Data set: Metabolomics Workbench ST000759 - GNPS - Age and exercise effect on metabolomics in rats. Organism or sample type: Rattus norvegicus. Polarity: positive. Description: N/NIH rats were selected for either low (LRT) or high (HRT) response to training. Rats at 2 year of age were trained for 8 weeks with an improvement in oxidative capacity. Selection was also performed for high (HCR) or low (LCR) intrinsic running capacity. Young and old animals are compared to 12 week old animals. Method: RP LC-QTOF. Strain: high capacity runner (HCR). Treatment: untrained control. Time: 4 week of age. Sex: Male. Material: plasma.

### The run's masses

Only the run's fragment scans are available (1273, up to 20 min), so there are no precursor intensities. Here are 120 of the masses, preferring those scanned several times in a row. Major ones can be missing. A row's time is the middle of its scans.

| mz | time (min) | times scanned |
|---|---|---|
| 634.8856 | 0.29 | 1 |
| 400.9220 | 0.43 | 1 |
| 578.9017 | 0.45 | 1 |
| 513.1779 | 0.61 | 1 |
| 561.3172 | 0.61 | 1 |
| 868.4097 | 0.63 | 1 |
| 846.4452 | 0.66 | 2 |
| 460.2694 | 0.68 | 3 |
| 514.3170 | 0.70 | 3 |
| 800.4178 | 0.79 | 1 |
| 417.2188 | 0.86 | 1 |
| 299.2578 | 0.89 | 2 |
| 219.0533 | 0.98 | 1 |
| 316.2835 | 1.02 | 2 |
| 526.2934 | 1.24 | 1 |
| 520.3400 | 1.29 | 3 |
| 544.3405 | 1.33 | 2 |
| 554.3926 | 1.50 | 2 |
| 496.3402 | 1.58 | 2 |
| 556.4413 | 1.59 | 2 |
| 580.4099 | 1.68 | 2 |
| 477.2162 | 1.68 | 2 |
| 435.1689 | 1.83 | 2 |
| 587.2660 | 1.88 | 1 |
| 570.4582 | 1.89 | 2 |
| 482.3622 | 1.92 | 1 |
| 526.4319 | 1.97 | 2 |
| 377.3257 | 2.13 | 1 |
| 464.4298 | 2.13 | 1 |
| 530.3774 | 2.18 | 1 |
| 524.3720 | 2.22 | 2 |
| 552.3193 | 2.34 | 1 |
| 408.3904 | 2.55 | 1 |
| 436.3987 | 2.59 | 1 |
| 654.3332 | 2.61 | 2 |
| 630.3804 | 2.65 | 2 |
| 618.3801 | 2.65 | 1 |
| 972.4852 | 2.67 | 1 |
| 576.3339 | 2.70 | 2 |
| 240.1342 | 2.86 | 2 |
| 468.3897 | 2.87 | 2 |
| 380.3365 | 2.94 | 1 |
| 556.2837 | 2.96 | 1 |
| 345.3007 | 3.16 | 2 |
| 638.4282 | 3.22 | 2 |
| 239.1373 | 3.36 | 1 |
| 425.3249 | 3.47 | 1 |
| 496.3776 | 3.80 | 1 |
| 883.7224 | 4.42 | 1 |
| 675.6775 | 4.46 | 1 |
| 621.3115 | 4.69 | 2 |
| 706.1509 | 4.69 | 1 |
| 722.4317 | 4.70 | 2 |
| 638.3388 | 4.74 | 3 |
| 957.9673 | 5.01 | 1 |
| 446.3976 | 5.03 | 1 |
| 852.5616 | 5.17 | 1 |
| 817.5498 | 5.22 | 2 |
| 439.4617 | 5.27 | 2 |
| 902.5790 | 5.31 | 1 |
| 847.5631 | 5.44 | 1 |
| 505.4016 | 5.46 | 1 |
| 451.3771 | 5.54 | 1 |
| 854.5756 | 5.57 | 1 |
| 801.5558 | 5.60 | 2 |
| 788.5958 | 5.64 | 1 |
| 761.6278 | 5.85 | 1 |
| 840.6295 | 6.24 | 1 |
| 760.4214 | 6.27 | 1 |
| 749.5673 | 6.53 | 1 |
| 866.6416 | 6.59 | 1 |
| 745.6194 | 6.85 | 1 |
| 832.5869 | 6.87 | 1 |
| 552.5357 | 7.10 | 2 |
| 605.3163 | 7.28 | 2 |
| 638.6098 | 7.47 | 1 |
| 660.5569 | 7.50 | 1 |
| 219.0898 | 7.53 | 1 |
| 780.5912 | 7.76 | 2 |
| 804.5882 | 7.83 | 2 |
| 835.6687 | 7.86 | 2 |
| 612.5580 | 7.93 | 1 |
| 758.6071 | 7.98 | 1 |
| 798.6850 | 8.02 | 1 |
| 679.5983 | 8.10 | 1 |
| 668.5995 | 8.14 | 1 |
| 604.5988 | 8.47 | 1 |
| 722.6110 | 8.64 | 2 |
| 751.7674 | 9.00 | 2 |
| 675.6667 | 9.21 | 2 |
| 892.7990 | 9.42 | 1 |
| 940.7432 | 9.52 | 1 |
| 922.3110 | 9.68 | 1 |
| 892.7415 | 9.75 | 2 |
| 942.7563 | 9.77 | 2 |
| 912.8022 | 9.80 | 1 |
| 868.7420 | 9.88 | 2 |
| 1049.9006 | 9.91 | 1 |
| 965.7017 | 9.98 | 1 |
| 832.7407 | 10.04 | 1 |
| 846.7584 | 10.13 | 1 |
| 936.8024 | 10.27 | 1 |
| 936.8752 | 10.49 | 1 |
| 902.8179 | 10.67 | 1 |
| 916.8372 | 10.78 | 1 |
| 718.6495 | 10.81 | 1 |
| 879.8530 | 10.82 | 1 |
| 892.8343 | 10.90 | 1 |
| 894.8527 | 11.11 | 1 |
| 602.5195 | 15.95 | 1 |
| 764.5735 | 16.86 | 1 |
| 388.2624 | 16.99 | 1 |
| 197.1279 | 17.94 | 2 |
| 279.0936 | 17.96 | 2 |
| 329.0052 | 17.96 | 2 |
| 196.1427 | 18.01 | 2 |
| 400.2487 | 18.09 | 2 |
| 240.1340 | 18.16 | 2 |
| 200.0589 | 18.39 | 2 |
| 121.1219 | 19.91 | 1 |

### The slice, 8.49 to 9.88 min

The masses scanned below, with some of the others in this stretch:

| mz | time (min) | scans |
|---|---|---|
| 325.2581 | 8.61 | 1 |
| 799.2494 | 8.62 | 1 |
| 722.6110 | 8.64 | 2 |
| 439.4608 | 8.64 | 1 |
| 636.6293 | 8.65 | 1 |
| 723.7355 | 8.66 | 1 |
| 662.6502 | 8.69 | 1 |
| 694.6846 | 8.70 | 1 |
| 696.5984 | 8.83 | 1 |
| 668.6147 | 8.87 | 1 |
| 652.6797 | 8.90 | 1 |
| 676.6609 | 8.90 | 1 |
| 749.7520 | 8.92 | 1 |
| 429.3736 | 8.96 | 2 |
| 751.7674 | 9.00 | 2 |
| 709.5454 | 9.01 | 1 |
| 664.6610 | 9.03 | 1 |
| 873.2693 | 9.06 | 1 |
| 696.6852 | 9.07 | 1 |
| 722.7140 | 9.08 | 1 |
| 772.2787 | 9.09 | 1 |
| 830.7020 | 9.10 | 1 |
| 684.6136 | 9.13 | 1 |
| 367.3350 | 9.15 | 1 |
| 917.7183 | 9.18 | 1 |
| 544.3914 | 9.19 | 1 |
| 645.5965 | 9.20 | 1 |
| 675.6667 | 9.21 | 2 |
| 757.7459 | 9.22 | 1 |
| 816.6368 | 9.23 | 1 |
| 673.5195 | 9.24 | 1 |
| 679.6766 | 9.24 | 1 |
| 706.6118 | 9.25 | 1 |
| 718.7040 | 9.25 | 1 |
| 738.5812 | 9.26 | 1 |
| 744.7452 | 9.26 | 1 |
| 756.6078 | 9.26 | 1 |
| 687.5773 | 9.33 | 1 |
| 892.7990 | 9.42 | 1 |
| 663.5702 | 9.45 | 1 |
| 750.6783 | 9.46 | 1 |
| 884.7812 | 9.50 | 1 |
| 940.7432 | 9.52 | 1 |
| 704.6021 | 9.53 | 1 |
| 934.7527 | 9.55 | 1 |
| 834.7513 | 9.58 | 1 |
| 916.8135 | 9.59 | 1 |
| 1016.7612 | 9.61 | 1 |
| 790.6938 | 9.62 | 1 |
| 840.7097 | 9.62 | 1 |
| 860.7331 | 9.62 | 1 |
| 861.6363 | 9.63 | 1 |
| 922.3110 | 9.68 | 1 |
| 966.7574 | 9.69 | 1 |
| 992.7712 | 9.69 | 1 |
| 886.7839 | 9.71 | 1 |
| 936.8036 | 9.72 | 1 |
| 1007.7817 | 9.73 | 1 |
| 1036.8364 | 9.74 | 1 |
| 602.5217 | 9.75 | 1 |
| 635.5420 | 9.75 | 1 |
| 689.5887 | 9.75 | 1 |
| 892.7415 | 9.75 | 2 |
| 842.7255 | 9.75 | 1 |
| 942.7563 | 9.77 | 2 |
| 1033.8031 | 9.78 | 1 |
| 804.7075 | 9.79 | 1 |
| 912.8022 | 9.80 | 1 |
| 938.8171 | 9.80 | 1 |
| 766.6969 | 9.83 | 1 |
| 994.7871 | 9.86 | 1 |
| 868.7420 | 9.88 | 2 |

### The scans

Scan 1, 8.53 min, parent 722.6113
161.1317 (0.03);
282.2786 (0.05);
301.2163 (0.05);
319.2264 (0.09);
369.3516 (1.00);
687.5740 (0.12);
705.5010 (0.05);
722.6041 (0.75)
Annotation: Lipid CE 20:4;O2 (C47H76O4, [M+NH4]+); chains and positions are not fixed.
Peaks:
- 282.2786 C18H36NO+
- 301.2163 C20H29O2+
- 319.2264 C20H31O3+
- 369.3516 C27H45+
- 687.5740 C47H75O3+
- 722.6041 C47H80NO4+ precursor

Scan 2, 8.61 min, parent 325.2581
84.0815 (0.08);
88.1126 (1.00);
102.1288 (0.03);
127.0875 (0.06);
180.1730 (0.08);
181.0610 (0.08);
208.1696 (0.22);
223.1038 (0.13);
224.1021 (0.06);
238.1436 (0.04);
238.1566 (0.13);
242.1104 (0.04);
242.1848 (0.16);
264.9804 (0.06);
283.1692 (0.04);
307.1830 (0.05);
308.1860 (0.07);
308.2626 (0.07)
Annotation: By mass alone: 88.1126 C5H14N+, 84.0815 C5H10N+. Formula: undetermined. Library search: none.

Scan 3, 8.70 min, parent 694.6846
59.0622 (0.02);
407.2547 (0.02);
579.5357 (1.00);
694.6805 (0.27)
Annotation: Reads as inorganic or metal-containing ion.

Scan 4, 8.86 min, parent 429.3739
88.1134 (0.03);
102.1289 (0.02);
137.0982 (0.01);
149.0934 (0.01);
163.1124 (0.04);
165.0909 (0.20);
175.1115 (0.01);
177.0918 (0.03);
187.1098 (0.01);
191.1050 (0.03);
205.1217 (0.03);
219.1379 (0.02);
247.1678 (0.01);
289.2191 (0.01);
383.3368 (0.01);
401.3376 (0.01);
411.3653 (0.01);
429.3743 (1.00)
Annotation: The ion is C29H49O2+. Likely class: Prenol lipids.
Ranked candidates:
- Cc1c(C)c2c(c(C)c1O)C=CC(C)(CCCC(C)CCCC(C)CCCC(C)C)O2 as [M+H]+ (12%)
- Tocopherylquinone, CC1=C(C)C(=O)C(CCC(C)(O)CCCC(C)CCCC(C)CCCC(C)C)=C(C)C1=O as [M+H-H2O]+ (9%)
- Cc1c(C)c2c(c(C)c1O)CCC(C)(CCCC(C)CCCC(C)CCCC(C)(C)O)O2 as [M+H-H2O]+ (4%)
- 13-hydroxy-alpha-tocopherol, Cc1c(C)c2c(c(C)c1O)CCC(C)(CCCC(C)CCCC(C)CCCC(C)CO)O2 as [M+H-H2O]+ (3%)
- none of these (72%)
Peaks:
- 163.1124 C11H15O+
- 165.0909 C10H13O2+
- 175.1115 C12H15O+
- 177.0918 C11H13O2+
- 205.1217 C13H17O2+
- 219.1379 C14H19O2+
- 247.1678 C16H23O2+
- 411.3653 C29H47O+
- 429.3743 C29H49O2+ precursor

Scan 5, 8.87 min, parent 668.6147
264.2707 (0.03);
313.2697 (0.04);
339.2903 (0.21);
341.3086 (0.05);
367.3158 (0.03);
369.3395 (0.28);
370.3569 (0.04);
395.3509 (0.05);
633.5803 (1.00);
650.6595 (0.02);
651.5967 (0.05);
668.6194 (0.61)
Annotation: Ion C41H82NO5+, likely [M+NH4]+ of C41H78O5; structure open. Likely class: Glycerolipids.
Peaks:
- 339.2903 C21H39O3+
- 395.3509 C25H47O3+
- 633.5803 C41H77O4+
- 651.5967 C41H79O5+
- 668.6194 C41H82NO5+ precursor

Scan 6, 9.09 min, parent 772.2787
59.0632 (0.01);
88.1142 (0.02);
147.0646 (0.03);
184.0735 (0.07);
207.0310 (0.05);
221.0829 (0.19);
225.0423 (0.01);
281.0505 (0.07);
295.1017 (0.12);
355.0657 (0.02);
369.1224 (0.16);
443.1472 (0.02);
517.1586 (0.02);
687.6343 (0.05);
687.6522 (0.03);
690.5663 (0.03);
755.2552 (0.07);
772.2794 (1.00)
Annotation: Reads as siloxane background ion.

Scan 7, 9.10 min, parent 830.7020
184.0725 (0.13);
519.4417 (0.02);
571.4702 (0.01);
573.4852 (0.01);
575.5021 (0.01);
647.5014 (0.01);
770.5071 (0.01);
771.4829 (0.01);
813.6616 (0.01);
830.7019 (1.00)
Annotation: ether phosphatidylcholine; PC O-40:1; C48H96NO7P; [M+H]+.
Peaks:
- 184.0725 C5H15NO4P+
- 647.5014 C36H72O7P+
- 830.7019 C48H97NO7P+ precursor

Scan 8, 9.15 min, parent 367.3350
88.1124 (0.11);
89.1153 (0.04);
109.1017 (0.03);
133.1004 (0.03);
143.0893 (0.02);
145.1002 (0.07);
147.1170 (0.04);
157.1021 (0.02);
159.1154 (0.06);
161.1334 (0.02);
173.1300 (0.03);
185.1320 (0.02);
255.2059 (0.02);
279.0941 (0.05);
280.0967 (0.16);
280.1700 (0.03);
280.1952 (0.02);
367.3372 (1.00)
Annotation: By mass alone: 161.1334 C12H17+, 157.1021 C12H13+, 147.1170 C11H15+, 109.1017 C8H13+, 88.1124 C5H14N+. Formula: undetermined. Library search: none.

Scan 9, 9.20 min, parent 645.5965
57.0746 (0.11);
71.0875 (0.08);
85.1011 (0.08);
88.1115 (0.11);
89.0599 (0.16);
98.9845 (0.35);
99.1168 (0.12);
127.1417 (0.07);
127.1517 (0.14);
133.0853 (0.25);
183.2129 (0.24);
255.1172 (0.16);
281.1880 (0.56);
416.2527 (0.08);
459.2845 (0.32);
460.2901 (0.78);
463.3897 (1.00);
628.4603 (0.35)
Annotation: By mass alone: 99.1168 C7H15+, 89.0599 C4H9O2+, 88.1115 C5H14N+, 85.1011 C6H13+. Often a marker: 89.0599 (polyethylene glycol unit); isomers are possible. Formula: undetermined. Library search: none.

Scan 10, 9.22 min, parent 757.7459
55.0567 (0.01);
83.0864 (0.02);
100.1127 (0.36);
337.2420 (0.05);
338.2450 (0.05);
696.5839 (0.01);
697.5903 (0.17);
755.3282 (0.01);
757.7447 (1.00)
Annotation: By mass alone: 100.1127 C6H14N+, 83.0864 C6H11+. Formula: undetermined. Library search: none.

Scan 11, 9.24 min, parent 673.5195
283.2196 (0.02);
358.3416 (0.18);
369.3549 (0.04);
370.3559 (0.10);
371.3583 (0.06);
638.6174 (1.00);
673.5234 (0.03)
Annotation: Reads as inorganic or metal-containing ion. A better scan would help confirm this.

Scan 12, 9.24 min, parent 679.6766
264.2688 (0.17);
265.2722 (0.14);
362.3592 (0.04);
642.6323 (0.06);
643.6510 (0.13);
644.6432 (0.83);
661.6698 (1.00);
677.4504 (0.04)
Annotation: Reads as inorganic or metal-containing ion.

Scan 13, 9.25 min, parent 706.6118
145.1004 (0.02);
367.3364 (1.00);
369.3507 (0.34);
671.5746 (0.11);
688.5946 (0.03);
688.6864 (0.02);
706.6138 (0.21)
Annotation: Probably CE 20:4;O, C47H76O3, as [M+NH4]+.
Peaks:
- 367.3364 C27H43+
- 369.3507 C27H45+
- 671.5746 C47H75O2+
- 706.6138 C47H80NO3+ precursor

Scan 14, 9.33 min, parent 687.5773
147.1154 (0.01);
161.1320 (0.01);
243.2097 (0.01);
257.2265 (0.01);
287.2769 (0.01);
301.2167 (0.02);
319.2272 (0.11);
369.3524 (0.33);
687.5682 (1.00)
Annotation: Formula candidates: C40H79O8+ 0.78. Top candidate: [M+H]+ of C40H78O8. If C40H79O8+: assigned product ions: 369.3524 C27H45+, 319.2272 C20H31O3+, 301.2167 C20H29O2+. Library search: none.

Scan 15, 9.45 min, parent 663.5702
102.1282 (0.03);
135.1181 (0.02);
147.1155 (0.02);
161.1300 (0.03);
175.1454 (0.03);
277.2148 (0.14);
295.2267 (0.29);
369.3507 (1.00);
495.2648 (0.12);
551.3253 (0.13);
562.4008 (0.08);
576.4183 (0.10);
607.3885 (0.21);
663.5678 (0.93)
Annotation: Tentative composition C45H75O3+. This ion alone may not settle the call.
Peaks:
- 277.2148 C18H29O2+
- 295.2267 C18H31O3+
- 369.3507 C27H45+
- 663.5678 C45H75O3+ precursor

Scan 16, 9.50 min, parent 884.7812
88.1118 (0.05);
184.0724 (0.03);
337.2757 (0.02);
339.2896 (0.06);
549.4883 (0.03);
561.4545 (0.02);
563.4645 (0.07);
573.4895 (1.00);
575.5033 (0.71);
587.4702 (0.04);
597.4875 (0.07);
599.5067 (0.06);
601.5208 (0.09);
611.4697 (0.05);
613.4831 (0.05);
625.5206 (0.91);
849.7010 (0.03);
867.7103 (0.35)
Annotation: Ion C56H102NO6+, likely [M+NH4]+ of C56H98O6; structure open.
Peaks:
- 339.2896 C21H39O3+
- 563.4645 C35H63O5+
- 573.4895 C37H65O4+
- 575.5033 C37H67O4+
- 597.4875 C39H65O4+
- 599.5067 C39H67O4+
- 601.5208 C39H69O4+
- 613.4831 C39H65O5+
- 625.5206 C41H69O4+

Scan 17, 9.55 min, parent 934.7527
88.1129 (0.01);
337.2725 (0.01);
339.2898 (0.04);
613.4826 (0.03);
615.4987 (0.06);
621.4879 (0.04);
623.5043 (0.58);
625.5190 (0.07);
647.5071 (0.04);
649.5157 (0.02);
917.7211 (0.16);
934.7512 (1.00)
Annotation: Ion C59H100NO7+, likely [M+NH4]+ of C59H96O7; structure open. Likely class: Glycerolipids.
Peaks:
- 339.2898 C21H39O3+
- 613.4826 C39H65O5+
- 615.4987 C39H67O5+
- 621.4879 C41H65O4+
- 623.5043 C41H67O4+
- 625.5190 C41H69O4+
- 647.5071 C43H67O4+
- 917.7211 C59H97O7+
- 934.7512 C59H100NO7+ precursor

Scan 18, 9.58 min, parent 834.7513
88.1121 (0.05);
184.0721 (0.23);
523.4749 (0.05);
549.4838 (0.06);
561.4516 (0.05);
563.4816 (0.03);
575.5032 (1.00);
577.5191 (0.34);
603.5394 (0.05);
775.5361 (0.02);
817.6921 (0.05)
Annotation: Tentative composition C52H100NO6+.
Peaks:
- 523.4749 C33H63O4+
- 575.5032 C37H67O4+
- 577.5191 C37H69O4+
- 603.5394 C39H71O4+

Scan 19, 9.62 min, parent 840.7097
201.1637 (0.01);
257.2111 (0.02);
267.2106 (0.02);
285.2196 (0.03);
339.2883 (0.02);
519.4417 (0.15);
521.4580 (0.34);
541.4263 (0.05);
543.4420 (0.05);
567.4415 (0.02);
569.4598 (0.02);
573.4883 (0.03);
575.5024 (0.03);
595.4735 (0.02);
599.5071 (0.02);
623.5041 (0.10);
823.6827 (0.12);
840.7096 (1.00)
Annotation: Lipid: TG 50:6 (C53H90O6, [M+NH4]+).
Peaks:
- 257.2111 C15H29O3+
- 267.2106 C20H27+
- 285.2196 C20H29O+
- 339.2883 C21H39O3+
- 519.4417 C33H59O4+
- 521.4580 C33H61O4+
- 541.4263 C35H57O4+
- 543.4420 C35H59O4+
- 567.4415 C37H59O4+
- 569.4598 C37H61O4+
- 573.4883 C37H65O4+
- 575.5024 C37H67O4+
- 595.4735 C39H63O4+
- 599.5071 C39H67O4+
- 623.5041 C41H67O4+
- 823.6827 C53H91O6+
- 840.7096 C53H94NO6+ precursor

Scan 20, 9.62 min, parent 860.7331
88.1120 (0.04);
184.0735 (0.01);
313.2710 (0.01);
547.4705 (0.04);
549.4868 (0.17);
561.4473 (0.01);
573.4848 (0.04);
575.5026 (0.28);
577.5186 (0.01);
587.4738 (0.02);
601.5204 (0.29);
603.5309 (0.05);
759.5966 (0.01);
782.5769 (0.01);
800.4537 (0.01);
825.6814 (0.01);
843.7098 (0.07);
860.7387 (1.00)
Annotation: Tentative composition C53H98NO7+.
Peaks:
- 547.4705 C35H63O4+
- 549.4868 C35H65O4+
- 573.4848 C37H65O4+
- 575.5026 C37H67O4+
- 577.5186 C37H69O4+
- 601.5204 C39H69O4+
- 603.5309 C39H71O4+
- 843.7098 C53H95O7+
- 860.7387 C53H98NO7+ precursor

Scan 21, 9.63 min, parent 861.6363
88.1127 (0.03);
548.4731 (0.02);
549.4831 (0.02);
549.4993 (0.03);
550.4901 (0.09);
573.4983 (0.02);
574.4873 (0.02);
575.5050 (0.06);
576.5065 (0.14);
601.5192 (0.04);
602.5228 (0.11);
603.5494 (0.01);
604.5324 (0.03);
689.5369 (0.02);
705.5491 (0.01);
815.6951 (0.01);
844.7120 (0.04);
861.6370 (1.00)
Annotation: Comes out with scan 19, and the two masses fit one molecule, C53H90O6, as [M+NH4]+ there and [M+K]+ here. That would make the ion C53H90KO6+.
Peaks:
- 548.4731 C37H65K+•
- 549.4831 C37H66K+
- 550.4901 C37H67K+•
- 573.4983 C36H70KO2+
- 574.4873 C39H67K+•
- 575.5050 C37H67O4+
- 576.5065 C39H69K+•
- 601.5192 C39H69O4+
- 604.5324 C41H73K+•
- 705.5491 C46H73O5+
- 861.6370 C53H90KO6+ precursor

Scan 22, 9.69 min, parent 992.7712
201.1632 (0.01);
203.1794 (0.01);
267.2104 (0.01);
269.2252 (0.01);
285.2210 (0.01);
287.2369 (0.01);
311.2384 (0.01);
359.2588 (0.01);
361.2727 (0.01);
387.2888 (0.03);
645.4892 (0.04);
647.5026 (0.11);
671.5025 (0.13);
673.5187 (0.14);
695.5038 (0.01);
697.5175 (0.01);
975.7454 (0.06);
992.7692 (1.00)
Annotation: triacylglycerol; TG 62:14; C65H98O6; [M+NH4]+. Sum composition; the individual chains are not resolved.
Peaks:
- 201.1632 C15H21+
- 203.1794 C15H23+
- 267.2104 C20H27+
- 269.2252 C20H29+
- 285.2210 C20H29O+
- 287.2369 C20H31O+
- 359.2588 C23H35O3+
- 361.2727 C23H37O3+
- 387.2888 C25H39O3+
- 645.4892 C43H65O4+
- 647.5026 C43H67O4+
- 671.5025 C45H67O4+
- 673.5187 C45H69O4+
- 695.5038 C47H67O4+
- 697.5175 C47H69O4+
- 975.7454 C65H99O6+
- 992.7692 C65H102NO6+ precursor

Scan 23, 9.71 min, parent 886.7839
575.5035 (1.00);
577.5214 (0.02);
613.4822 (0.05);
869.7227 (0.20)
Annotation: Ion C56H104NO6+, likely [M+NH4]+ of C56H100O6; structure open. Likely class: Glycerolipids.
Peaks:
- 575.5035 C37H67O4+

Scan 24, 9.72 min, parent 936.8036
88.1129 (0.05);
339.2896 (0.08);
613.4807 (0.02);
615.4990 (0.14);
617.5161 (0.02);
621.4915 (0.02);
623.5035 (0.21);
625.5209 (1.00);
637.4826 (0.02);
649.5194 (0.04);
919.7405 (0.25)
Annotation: Ion C60H106NO6+, likely [M+NH4]+ of C60H102O6; structure open.
Peaks:
- 339.2896 C21H39O3+
- 615.4990 C39H67O5+
- 623.5035 C41H67O4+
- 625.5209 C41H69O4+
- 649.5194 C43H69O4+

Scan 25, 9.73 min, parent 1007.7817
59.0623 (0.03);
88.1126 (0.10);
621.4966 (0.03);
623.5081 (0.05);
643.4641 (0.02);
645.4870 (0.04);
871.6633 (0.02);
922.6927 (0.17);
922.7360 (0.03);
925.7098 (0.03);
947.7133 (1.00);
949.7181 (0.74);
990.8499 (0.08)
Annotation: The ion is C65H103N2O6+. This ion alone may not settle the call.
Peaks:
- 88.1126 C5H14N+
- 922.6927 C60H92NO6+
- 947.7133 C63H95O6+
- 949.7181 C62H95NO6+•

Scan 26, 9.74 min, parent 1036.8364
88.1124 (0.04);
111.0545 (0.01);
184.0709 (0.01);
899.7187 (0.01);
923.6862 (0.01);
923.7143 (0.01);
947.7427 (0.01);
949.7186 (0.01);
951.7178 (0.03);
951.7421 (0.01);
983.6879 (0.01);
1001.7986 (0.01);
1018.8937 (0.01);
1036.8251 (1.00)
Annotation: Losses from the precursor: H2O + NH3 to 1001.7986. By mass alone: 88.1124 C5H14N+. Formula: undetermined. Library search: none.

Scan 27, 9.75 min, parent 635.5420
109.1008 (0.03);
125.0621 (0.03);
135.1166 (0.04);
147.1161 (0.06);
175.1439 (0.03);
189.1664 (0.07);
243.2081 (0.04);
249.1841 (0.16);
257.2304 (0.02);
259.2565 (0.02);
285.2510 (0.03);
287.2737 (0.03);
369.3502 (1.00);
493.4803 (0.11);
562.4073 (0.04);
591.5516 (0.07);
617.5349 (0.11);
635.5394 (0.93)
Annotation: Ion C43H71O3+, likely [M+H]+ of C43H70O3; structure open. Likely class: Steroids and steroid derivatives.
Ranked candidates for C43H70O3 [M+H]+:
- CCCCCc1oc(CCCCC(=O)OC2CCC3(C)C(=CCC4C3CCC3(C)C(C(C)CCCC(C)C)CCC43)C2)c(C)c1C (8%)
- CCCCc1ccc(CCCCCCCC(=O)OC2CCC3(C)C(=CCC4C3CCC3(C)C(C(C)CCCC(C)C)CCC43)C2)o1 (7%)
- CCCCCc1ccc(CCCCCCC(=O)OC2CCC3(C)C(=CCC4C3CCC3(C)C(C(C)CCCC(C)C)CCC43)C2)o1 (7%)
- CCCCCCc1ccc(CCCCCC(=O)OC2CCC3(C)C(=CCC4C3CCC3(C)C(C(C)CCCC(C)C)CCC43)C2)o1 (6%)
- CCCCCCc1cc(C)c(CCCCC(=O)OC2CCC3(C)C(=CCC4C3CCC3(C)C(C(C)CCCC(C)C)CCC43)C2)o1 (in silico) (3%)
- none of these (69%)
Peaks:
- 147.1161 C11H15+
- 249.1841 C16H25O2+
- 369.3502 C27H45+
- 493.4803 C36H61+
- 591.5516 C42H71O+
- 635.5394 C43H71O3+ precursor

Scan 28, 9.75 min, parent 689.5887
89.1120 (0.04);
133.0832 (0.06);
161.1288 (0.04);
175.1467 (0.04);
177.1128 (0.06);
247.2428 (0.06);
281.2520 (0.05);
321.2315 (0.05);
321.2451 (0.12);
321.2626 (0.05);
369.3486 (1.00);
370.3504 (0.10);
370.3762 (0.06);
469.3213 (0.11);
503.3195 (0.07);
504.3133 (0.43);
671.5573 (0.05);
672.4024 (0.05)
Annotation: Tentative composition C47H77O3+. This ion alone may not settle the call.

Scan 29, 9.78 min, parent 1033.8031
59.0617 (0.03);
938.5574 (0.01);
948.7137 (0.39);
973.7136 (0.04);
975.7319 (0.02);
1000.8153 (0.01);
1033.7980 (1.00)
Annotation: Tentative composition C67H105N2O6+. This ion alone may not settle the call.
Peaks:
- 948.7137 C62H94NO6+
- 973.7136 C64H95NO6+•
- 1033.7980 C67H105N2O6+ precursor

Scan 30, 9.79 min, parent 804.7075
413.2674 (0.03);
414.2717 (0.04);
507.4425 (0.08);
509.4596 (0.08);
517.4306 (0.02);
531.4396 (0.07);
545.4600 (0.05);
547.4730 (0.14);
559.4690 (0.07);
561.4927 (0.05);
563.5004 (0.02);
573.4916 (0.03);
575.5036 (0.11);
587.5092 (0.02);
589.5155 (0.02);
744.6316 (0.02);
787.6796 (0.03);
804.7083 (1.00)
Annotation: The ion is C50H94NO6+. Likely class: Glycerolipids.
Peaks:
- 413.2674 C26H37O4+
- 507.4425 C32H59O4+
- 509.4596 C32H61O4+
- 531.4396 C34H59O4+
- 545.4600 C35H61O4+
- 547.4730 C35H63O4+
- 559.4690 C36H63O4+
- 563.5004 C36H67O4+
- 573.4916 C37H65O4+
- 575.5036 C37H67O4+
- 589.5155 C38H69O4+
- 744.6316 C47H84O6+•
- 787.6796 C50H91O6+
- 804.7083 C50H94NO6+ precursor

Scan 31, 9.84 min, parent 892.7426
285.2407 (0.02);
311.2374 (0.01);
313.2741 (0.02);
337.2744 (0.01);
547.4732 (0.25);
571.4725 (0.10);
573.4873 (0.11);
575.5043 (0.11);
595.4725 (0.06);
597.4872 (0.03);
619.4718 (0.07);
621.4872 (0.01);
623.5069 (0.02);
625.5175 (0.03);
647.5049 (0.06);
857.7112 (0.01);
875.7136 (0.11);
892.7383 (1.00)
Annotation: [M+NH4]+ of TG 54:8, C57H94O6 (rule-based lipid annotation).
Peaks:
- 285.2407 C17H33O3+
- 311.2374 C22H31O+
- 313.2741 C19H37O3+
- 337.2744 C21H37O3+
- 547.4732 C35H63O4+
- 571.4725 C37H63O4+
- 573.4873 C37H65O4+
- 575.5043 C37H67O4+
- 595.4725 C39H63O4+
- 597.4872 C39H65O4+
- 619.4718 C41H63O4+
- 621.4872 C41H65O4+
- 623.5069 C41H67O4+
- 625.5175 C41H69O4+
- 647.5049 C43H67O4+
- 875.7136 C57H95O6+
- 892.7383 C57H98NO6+ precursor

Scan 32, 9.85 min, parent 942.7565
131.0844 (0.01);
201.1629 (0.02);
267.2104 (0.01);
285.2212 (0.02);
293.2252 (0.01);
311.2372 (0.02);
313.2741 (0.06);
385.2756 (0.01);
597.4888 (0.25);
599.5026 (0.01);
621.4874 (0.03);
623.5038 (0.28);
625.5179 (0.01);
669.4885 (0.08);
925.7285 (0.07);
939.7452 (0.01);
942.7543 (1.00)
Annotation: triacylglycerol; TG 58:11; C61H96O6; [M+NH4]+. Sum composition; the individual chains are not resolved.
Peaks:
- 201.1629 C15H21+
- 267.2104 C20H27+
- 285.2212 C20H29O+
- 311.2372 C22H31O+
- 313.2741 C19H37O3+
- 597.4888 C39H65O4+
- 621.4874 C41H65O4+
- 623.5038 C41H67O4+
- 625.5179 C41H69O4+
- 669.4885 C45H65O4+
- 925.7285 C61H97O6+
- 942.7543 C61H100NO6+ precursor

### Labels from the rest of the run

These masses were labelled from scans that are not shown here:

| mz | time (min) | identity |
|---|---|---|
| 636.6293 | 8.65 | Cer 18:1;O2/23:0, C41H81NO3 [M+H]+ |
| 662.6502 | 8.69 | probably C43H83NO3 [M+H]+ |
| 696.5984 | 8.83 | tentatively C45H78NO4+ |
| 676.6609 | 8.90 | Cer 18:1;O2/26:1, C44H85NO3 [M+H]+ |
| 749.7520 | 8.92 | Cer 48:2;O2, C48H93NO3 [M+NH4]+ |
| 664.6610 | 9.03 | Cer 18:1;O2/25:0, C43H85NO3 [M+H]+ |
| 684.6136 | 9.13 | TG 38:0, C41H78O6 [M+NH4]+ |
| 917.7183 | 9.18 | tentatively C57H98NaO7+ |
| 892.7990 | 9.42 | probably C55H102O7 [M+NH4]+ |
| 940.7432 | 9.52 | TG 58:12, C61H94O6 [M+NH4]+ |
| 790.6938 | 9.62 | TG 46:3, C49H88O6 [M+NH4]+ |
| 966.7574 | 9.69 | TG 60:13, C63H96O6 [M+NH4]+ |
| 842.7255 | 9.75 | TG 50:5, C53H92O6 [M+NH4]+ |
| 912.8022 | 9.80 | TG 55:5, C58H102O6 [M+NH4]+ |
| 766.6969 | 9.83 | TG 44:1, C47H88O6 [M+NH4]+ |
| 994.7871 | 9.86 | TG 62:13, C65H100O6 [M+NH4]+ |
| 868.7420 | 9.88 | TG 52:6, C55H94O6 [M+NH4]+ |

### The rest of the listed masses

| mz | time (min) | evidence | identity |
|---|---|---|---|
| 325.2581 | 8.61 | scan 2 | not assigned |
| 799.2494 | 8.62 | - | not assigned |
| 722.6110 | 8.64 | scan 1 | CE 20:4;O2, C47H76O4 [M+NH4]+ |
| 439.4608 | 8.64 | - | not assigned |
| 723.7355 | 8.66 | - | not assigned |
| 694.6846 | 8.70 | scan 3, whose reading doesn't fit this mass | not assigned |
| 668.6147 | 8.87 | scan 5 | probably C41H78O5 [M+NH4]+ |
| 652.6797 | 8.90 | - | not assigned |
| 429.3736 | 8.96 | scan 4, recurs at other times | C29H49O2+ (perhaps background, or a peak's tail) |
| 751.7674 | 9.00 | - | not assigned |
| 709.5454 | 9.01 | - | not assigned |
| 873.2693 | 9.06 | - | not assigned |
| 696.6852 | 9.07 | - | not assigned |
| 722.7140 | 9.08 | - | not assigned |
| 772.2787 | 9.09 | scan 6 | probably a siloxane background ion |
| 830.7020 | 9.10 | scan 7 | PC O-40:1, C48H96NO7P [M+H]+ |
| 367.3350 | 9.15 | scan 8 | not assigned |
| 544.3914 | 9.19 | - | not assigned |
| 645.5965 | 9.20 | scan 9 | not assigned |
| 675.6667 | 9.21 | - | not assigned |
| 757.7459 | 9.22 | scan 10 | not assigned |
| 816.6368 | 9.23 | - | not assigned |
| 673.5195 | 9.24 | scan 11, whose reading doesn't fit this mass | not assigned |
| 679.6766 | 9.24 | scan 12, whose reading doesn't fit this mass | not assigned |
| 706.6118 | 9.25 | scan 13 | likely CE 20:4;O, C47H76O3 [M+NH4]+ |
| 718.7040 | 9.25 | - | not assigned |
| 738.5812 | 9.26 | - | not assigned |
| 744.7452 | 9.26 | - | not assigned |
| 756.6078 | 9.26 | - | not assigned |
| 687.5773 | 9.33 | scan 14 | not assigned |
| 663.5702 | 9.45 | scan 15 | tentatively C45H75O3+ |
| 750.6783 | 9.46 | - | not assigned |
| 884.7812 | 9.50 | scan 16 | probably C56H98O6 [M+NH4]+ |
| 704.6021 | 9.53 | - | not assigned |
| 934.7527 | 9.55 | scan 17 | probably C59H96O7 [M+NH4]+ |
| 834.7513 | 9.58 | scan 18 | tentatively C52H100NO6+ |
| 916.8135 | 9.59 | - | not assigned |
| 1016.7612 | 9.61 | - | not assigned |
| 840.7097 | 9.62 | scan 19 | TG 50:6, C53H90O6 [M+NH4]+ |
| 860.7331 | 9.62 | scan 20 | tentatively C53H98NO7+ |
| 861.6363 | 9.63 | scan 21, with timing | probably [M+K]+ of the molecule that gives 840.7097 (TG 50:6) |
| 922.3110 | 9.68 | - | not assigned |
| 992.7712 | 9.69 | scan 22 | TG 62:14, C65H98O6 [M+NH4]+ |
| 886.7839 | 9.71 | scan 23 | probably C56H100O6 [M+NH4]+ |
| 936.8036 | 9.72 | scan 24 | probably C60H102O6 [M+NH4]+ |
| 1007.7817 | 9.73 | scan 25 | probably C65H103N2O6+ |
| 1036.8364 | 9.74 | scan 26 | not assigned |
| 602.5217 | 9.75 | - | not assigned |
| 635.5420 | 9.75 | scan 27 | probably C43H70O3 [M+H]+ |
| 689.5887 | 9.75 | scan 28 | tentatively C47H77O3+ |
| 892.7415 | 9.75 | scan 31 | TG 54:8, C57H94O6 [M+NH4]+ |
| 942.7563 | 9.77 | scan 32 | TG 58:11, C61H96O6 [M+NH4]+ |
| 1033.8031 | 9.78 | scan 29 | tentatively C67H105N2O6+ |
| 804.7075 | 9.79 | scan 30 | C50H94NO6+ |
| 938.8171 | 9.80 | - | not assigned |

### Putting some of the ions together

- At 9.62 min, 2 masses probably come from one molecule, TG 50:6 (C53H90O6): 840.7097 [M+NH4]+ and 861.6363 [M+K]+.